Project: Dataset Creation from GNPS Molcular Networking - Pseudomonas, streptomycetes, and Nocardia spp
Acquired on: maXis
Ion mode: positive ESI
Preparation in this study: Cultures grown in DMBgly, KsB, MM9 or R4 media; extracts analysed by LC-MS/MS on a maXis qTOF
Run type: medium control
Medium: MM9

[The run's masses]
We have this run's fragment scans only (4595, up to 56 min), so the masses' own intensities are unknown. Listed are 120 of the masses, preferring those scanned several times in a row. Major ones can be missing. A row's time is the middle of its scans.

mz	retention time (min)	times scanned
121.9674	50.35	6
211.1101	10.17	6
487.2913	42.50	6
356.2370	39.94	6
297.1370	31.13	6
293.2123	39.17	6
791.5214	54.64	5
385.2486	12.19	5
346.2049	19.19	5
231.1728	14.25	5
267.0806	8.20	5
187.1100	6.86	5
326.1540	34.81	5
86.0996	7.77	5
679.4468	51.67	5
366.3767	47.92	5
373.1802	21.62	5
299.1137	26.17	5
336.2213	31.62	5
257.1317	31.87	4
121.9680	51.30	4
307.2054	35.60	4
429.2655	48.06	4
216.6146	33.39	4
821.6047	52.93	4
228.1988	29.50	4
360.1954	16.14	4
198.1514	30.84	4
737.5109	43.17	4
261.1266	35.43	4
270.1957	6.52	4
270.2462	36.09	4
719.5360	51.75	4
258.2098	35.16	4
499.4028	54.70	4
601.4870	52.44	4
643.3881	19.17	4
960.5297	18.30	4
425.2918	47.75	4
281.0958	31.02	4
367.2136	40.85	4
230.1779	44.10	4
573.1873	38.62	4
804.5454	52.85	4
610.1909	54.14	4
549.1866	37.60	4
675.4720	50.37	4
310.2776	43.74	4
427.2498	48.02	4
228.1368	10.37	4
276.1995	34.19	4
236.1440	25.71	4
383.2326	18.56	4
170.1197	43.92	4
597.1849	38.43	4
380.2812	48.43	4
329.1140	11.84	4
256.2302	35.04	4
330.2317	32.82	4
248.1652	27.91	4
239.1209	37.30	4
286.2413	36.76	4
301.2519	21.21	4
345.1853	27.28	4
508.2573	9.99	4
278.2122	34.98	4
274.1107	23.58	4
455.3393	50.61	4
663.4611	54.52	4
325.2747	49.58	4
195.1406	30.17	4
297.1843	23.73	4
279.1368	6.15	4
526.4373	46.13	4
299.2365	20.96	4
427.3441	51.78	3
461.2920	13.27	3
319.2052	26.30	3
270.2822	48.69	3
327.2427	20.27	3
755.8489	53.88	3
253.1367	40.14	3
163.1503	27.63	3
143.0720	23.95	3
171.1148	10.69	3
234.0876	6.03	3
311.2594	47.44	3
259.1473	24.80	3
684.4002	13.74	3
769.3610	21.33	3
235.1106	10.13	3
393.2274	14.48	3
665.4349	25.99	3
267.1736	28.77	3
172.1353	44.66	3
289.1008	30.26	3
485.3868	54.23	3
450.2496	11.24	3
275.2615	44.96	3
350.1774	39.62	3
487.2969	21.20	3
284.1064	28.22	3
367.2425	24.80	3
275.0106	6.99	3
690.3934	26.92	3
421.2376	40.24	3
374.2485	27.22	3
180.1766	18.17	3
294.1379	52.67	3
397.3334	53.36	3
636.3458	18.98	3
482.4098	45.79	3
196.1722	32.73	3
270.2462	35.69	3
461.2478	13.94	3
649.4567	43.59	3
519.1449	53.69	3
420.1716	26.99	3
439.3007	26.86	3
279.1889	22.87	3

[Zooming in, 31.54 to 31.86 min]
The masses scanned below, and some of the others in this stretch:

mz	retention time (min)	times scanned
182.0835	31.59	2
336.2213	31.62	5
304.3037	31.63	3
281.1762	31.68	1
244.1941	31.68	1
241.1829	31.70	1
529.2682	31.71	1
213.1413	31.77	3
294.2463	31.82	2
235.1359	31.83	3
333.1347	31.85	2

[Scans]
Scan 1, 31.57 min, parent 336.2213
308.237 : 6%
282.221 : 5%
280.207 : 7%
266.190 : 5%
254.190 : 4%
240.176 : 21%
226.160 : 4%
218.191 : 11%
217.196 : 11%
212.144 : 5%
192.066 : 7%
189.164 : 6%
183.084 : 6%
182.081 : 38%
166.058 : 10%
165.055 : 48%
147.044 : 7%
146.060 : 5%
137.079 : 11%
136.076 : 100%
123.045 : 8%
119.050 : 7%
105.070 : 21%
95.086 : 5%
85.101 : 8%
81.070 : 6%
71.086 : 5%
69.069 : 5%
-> [M+H]+ of C19H29NO4; probably C10:0 N-Acyl Tyrosine, CCCCCCCCCC(=O)NC(Cc1ccc(O)cc1)C(=O)O or a near isomer. Likely class: Carboxylic acids and derivatives.
Fragment ions:
254.190 C18H24N+
240.176 C17H22N+
226.160 C16H20N+
218.191 C15H24N+
217.196 C16H25+
192.066 C10H10NO3+
189.164 C14H21+
182.081 C9H12NO3+
165.055 C9H9O3+
147.044 C9H7O2+
146.060 C9H8NO+
136.076 C8H10NO+
123.045 C7H7O2+
119.050 C8H7O+
105.070 C8H9+
95.086 C7H11+
85.101 C6H13+
81.070 C6H9+
71.086 C5H11+
69.069 C5H9+
Candidates for C19H29NO4 [M+H]+, with the chance of each:
C10:0 N-Acyl Tyrosine, CCCCCCCCCC(=O)NC(Cc1ccc(O)cc1)C(=O)O 0.33
other 0.67

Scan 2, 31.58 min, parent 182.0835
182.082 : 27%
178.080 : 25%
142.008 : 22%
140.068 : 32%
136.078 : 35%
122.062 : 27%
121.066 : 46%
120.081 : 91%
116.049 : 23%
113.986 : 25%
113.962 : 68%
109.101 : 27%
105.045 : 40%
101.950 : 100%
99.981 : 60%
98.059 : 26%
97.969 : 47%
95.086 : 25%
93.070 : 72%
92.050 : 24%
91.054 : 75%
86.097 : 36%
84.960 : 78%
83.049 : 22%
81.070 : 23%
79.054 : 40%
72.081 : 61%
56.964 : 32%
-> Tentative composition C9H12NO3+. May be an in-source fragment. Some main peaks are unassigned, so the spectrum may be mixed.

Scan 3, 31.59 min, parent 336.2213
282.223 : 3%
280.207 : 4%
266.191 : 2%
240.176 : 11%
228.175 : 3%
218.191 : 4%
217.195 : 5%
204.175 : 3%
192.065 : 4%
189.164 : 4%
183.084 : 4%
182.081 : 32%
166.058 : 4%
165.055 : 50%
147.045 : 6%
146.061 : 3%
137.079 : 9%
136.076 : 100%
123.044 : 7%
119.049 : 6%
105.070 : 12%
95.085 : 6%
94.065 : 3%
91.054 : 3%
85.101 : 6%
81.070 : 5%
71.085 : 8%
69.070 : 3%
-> [M+H]+ of C19H29NO4, probably C10:0 N-Acyl Tyrosine, CCCCCCCCCC(=O)NC(Cc1ccc(O)cc1)C(=O)O. Likely class: Carboxylic acids and derivatives.
Fragment ions:
240.176 C17H22N+
217.195 C16H25+
182.081 C9H12NO3+
165.055 C9H9O3+
147.045 C9H7O2+
136.076 C8H10NO+ tyrosine immonium
123.044 C7H7O2+
119.049 C8H7O+
105.070 C8H9+
95.085 C7H11+
85.101 C6H13+
81.070 C6H9+
71.085 C5H11+
Candidates for C19H29NO4 [M+H]+, with the chance of each:
C10:0 N-Acyl Tyrosine, CCCCCCCCCC(=O)NC(Cc1ccc(O)cc1)C(=O)O 0.73
other 0.27

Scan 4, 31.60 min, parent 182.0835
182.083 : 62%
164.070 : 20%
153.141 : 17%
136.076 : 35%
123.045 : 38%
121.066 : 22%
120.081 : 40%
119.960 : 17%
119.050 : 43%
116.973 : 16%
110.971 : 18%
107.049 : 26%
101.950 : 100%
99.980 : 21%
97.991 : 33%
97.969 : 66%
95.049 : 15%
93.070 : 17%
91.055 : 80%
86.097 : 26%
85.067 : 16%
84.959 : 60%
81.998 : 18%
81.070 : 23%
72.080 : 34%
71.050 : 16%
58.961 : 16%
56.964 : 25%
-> Mass differences fit H2O to 164.070, CH2O2 to 136.076, C2H5NO2 to 107.049. By mass alone: 123.045 C7H7O2+, 93.070 C7H9+, 91.055 C7H7+, 86.097 C5H12N+, 72.080 C4H10N+, 71.050 C4H7O+.

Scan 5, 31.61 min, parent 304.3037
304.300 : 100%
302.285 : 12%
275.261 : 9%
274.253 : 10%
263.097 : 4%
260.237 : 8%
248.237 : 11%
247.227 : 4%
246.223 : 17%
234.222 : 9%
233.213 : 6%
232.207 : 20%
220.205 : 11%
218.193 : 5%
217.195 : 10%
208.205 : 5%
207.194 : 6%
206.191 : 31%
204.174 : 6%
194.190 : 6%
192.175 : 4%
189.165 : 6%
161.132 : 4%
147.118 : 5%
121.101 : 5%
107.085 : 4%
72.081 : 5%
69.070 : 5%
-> Ranked ion formulas (unconfirmed): C21H38N+, score 0.49. Mass differences fit C4H8 to 248.237. By mass alone: 72.081 C4H10N+, 69.070 C5H9+.

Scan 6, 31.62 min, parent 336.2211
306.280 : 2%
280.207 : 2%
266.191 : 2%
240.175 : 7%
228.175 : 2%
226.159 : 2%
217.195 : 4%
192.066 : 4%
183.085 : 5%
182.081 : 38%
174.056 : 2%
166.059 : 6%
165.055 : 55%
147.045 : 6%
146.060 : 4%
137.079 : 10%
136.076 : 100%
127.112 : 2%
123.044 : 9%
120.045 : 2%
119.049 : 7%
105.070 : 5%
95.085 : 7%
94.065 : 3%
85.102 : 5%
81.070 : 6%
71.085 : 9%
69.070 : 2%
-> [M+H]+ of C19H29NO4, probably C10:0 N-Acyl Tyrosine, CCCCCCCCCC(=O)NC(Cc1ccc(O)cc1)C(=O)O. Likely class: Carboxylic acids and derivatives.
Fragment ions:
240.175 C17H22N+
182.081 C9H12NO3+
165.055 C9H9O3+
147.045 C9H7O2+
136.076 C8H10NO+ tyrosine immonium
123.044 C7H7O2+
119.049 C8H7O+
105.070 C8H9+
95.085 C7H11+
85.102 C6H13+
81.070 C6H9+
71.085 C5H11+
Candidates for C19H29NO4 [M+H]+, with the chance of each:
C10:0 N-Acyl Tyrosine, CCCCCCCCCC(=O)NC(Cc1ccc(O)cc1)C(=O)O 0.74
other 0.26

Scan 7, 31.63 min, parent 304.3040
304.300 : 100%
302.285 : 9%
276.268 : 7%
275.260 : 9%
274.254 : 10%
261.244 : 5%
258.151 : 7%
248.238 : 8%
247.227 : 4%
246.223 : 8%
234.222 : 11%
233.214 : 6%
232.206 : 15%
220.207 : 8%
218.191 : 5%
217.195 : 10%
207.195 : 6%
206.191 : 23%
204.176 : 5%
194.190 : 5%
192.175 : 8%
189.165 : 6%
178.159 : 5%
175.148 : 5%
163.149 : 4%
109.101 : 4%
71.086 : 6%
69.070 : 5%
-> Ranked ion formulas (unconfirmed): C21H38N+, score 0.26. Mass differences fit C4H8 to 248.238. By mass alone: 71.086 C5H11+, 69.070 C5H9+.

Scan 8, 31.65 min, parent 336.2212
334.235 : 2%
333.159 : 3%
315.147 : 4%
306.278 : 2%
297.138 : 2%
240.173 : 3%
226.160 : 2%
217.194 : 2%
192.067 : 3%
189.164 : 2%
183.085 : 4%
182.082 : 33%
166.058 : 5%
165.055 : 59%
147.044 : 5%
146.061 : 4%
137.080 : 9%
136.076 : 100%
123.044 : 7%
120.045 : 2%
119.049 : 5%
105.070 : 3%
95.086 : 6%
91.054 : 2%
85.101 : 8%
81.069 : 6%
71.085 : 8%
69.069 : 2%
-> [M+H]+ of C19H29NO4, probably C10:0 N-Acyl Tyrosine, CCCCCCCCCC(=O)NC(Cc1ccc(O)cc1)C(=O)O. Likely class: Carboxylic acids and derivatives.
Fragment ions:
182.082 C9H12NO3+
165.055 C9H9O3+
147.044 C9H7O2+
136.076 C8H10NO+ tyrosine immonium
123.044 C7H7O2+
119.049 C8H7O+
95.086 C7H11+
85.101 C6H13+
81.069 C6H9+
71.085 C5H11+
Candidates for C19H29NO4 [M+H]+, with the chance of each:
C10:0 N-Acyl Tyrosine, CCCCCCCCCC(=O)NC(Cc1ccc(O)cc1)C(=O)O 0.74
other 0.26

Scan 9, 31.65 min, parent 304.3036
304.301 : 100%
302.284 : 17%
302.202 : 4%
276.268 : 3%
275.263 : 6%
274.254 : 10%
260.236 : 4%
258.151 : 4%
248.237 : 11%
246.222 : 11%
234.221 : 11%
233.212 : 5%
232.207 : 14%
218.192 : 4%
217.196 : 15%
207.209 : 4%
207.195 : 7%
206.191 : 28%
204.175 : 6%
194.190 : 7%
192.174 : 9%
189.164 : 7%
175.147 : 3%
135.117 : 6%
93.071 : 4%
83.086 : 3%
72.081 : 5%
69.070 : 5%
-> Ranked ion formulas (unconfirmed): C21H38N+, score 0.59. Assuming C21H38N+: fragment formulas: 276.268 C19H34N+, 274.254 C19H32N+, 248.237 C17H30N+, 246.222 C17H28N+, 234.221 C16H28N+, 232.207 C16H26N+, 217.196 C16H25+, 206.191 C14H24N+, 204.175 C14H22N+, 194.190 C13H24N+, 189.164 C14H21+, 175.147 C13H19+, 135.117 C10H15+, 93.071 C7H9+, 83.086 C6H11+, 72.081 C4H10N+, 69.070 C5H9+. Mass differences fit C4H8 to 248.237.

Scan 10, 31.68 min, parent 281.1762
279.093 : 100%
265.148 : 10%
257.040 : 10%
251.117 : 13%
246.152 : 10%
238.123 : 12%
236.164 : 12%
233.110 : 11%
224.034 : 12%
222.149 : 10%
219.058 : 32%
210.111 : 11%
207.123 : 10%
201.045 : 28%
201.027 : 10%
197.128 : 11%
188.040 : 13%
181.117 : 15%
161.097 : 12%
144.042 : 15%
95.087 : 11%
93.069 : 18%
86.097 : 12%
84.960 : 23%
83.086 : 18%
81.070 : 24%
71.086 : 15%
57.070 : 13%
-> By mass alone: 86.097 C5H12N+, 83.086 C6H11+, 81.070 C6H9+, 71.086 C5H11+, 57.070 C4H9+.

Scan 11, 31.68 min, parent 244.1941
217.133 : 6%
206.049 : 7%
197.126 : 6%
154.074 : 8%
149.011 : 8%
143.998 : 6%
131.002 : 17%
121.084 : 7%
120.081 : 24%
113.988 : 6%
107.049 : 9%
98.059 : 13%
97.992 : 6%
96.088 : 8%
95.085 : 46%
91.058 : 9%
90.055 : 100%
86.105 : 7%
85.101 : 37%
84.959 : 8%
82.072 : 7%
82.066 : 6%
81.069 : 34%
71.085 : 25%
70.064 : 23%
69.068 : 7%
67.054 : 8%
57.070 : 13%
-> Ranked ion formulas (unconfirmed): C13H26NO3+, score 0.38.

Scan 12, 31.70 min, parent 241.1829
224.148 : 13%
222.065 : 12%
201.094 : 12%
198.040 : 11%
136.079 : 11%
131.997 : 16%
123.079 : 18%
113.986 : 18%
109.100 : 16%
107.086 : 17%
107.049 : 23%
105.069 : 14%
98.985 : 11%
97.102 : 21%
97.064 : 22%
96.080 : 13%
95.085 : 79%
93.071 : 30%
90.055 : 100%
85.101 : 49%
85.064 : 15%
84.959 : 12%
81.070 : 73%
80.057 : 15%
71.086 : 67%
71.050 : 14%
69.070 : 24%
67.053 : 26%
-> Not annotated.

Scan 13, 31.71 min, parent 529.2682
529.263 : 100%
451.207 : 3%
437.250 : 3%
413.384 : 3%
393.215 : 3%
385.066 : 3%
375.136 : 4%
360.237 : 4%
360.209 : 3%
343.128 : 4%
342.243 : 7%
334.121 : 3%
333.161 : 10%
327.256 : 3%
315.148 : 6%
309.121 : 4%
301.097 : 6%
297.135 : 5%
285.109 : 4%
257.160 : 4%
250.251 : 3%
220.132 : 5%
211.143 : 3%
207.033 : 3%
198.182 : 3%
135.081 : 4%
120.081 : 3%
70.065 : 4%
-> By mass alone: 135.081 C9H11O+, 120.081 C8H10N+, 70.065 C4H8N+.

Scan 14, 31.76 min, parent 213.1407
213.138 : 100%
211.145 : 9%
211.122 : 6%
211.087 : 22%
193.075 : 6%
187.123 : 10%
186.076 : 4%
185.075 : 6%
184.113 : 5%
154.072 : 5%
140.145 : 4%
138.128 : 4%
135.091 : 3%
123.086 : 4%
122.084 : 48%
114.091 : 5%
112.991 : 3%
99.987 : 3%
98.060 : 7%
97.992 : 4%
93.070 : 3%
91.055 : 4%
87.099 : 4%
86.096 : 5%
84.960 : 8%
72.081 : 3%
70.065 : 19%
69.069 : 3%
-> C14H17N2+; most likely C14H16N2 as [M+H]+. No structure assigned.
Fragment ions:
213.138 C14H17N2+ (precursor)
187.123 C12H15N2+ (C2H2 lost)
184.113 C13H14N+ (CH3N lost)
122.084 C7H10N2+•
93.070 C7H9+
91.055 C7H7+
86.096 C5H12N+
72.081 C4H10N+
70.065 C4H8N+
69.069 C5H9+
Candidates for C14H16N2 [M+H]+, with the chance of each:
6-methyl-2-(2-phenylethyl)pyridin-3-amine, Cc1ccc(N)c(CCc2ccccc2)n1 0.16
4-methyl-2-(2-phenylethyl)pyridin-3-amine, Cc1ccnc(CCc2ccccc2)c1N 0.03
other 0.81

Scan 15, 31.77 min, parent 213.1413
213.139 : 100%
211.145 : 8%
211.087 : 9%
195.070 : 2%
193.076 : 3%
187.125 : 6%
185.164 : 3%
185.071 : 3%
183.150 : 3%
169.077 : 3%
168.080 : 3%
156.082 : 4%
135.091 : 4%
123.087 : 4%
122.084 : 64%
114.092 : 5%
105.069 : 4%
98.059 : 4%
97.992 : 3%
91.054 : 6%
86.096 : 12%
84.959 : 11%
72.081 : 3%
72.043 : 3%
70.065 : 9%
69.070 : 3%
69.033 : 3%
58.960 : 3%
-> C14H17N2+; most likely C14H16N2 as [M+H]+. No structure assigned.
Fragment ions:
213.139 C14H17N2+ (precursor)
169.077 C11H9N2+ (C3H8 lost)
168.080 C12H10N+ (C2H7N lost)
135.091 C8H11N2+ (C6H6 lost)
122.084 C7H10N2+•
105.069 C8H9+
91.054 C7H7+
86.096 C5H12N+
72.081 C4H10N+
70.065 C4H8N+
69.070 C5H9+
Candidates for C14H16N2 [M+H]+, with the chance of each:
6-methyl-2-(2-phenylethyl)pyridin-3-amine, Cc1ccc(N)c(CCc2ccccc2)n1 0.16
4-methyl-2-(2-phenylethyl)pyridin-3-amine, Cc1ccnc(CCc2ccccc2)c1N 0.03
other 0.81

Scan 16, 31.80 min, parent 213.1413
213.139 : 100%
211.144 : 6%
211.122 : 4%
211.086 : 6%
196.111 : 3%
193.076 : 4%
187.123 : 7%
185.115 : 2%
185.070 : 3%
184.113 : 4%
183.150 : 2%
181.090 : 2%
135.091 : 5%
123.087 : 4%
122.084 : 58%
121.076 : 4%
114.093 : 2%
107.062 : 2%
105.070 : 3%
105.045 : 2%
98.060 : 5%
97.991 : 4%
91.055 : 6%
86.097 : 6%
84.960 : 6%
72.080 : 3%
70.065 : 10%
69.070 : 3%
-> C14H17N2+; most likely C14H16N2 as [M+H]+. No structure assigned.
Fragment ions:
213.139 C14H17N2+ (precursor)
196.111 C14H14N+ (NH3 lost)
187.123 C12H15N2+ (C2H2 lost)
122.084 C7H10N2+•
121.076 C7H9N2+ (C7H8 lost)
105.070 C8H9+
91.055 C7H7+
86.097 C5H12N+
72.080 C4H10N+
70.065 C4H8N+
69.070 C5H9+
Candidates for C14H16N2 [M+H]+, with the chance of each:
6-methyl-2-(2-phenylethyl)pyridin-3-amine, Cc1ccc(N)c(CCc2ccccc2)n1 0.16
4-methyl-2-(2-phenylethyl)pyridin-3-amine, Cc1ccnc(CCc2ccccc2)c1N 0.03
other 0.81

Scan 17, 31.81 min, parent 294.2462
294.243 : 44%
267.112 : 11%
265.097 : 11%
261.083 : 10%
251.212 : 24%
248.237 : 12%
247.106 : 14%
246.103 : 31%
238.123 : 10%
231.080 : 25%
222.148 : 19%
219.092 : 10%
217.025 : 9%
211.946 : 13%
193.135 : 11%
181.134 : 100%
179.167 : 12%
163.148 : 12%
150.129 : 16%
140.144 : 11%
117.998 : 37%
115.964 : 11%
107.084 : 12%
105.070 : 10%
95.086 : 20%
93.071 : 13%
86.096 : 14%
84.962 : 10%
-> Tentative composition C18H32NO2+. Some main peaks are unassigned, so the spectrum may be mixed.

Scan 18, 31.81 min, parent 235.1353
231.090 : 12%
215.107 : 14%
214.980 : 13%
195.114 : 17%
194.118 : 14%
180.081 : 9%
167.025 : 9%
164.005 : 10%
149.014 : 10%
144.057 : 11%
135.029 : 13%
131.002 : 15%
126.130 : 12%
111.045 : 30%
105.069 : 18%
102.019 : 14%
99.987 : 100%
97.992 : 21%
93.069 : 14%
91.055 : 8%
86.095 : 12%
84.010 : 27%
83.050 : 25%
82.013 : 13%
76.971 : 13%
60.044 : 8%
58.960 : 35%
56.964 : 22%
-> By mass alone: 111.045 C6H7O2+, 91.055 C7H7+.

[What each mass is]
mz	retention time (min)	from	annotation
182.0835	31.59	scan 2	tentatively C9H12NO3+ (the spectrum may be mixed)
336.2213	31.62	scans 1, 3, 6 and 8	likely C10:0 N-Acyl Tyrosine or an isomer, C19H29NO4 [M+H]+
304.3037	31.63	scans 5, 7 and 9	no label
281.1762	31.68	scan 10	no label
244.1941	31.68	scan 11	no label
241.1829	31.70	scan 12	no label
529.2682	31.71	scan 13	no label
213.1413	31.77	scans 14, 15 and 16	probably C14H16N2 [M+H]+
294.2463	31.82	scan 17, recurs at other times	tentatively C18H32NO2+ (the spectrum may be mixed) (perhaps background, or a peak's tail)
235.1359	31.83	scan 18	no label
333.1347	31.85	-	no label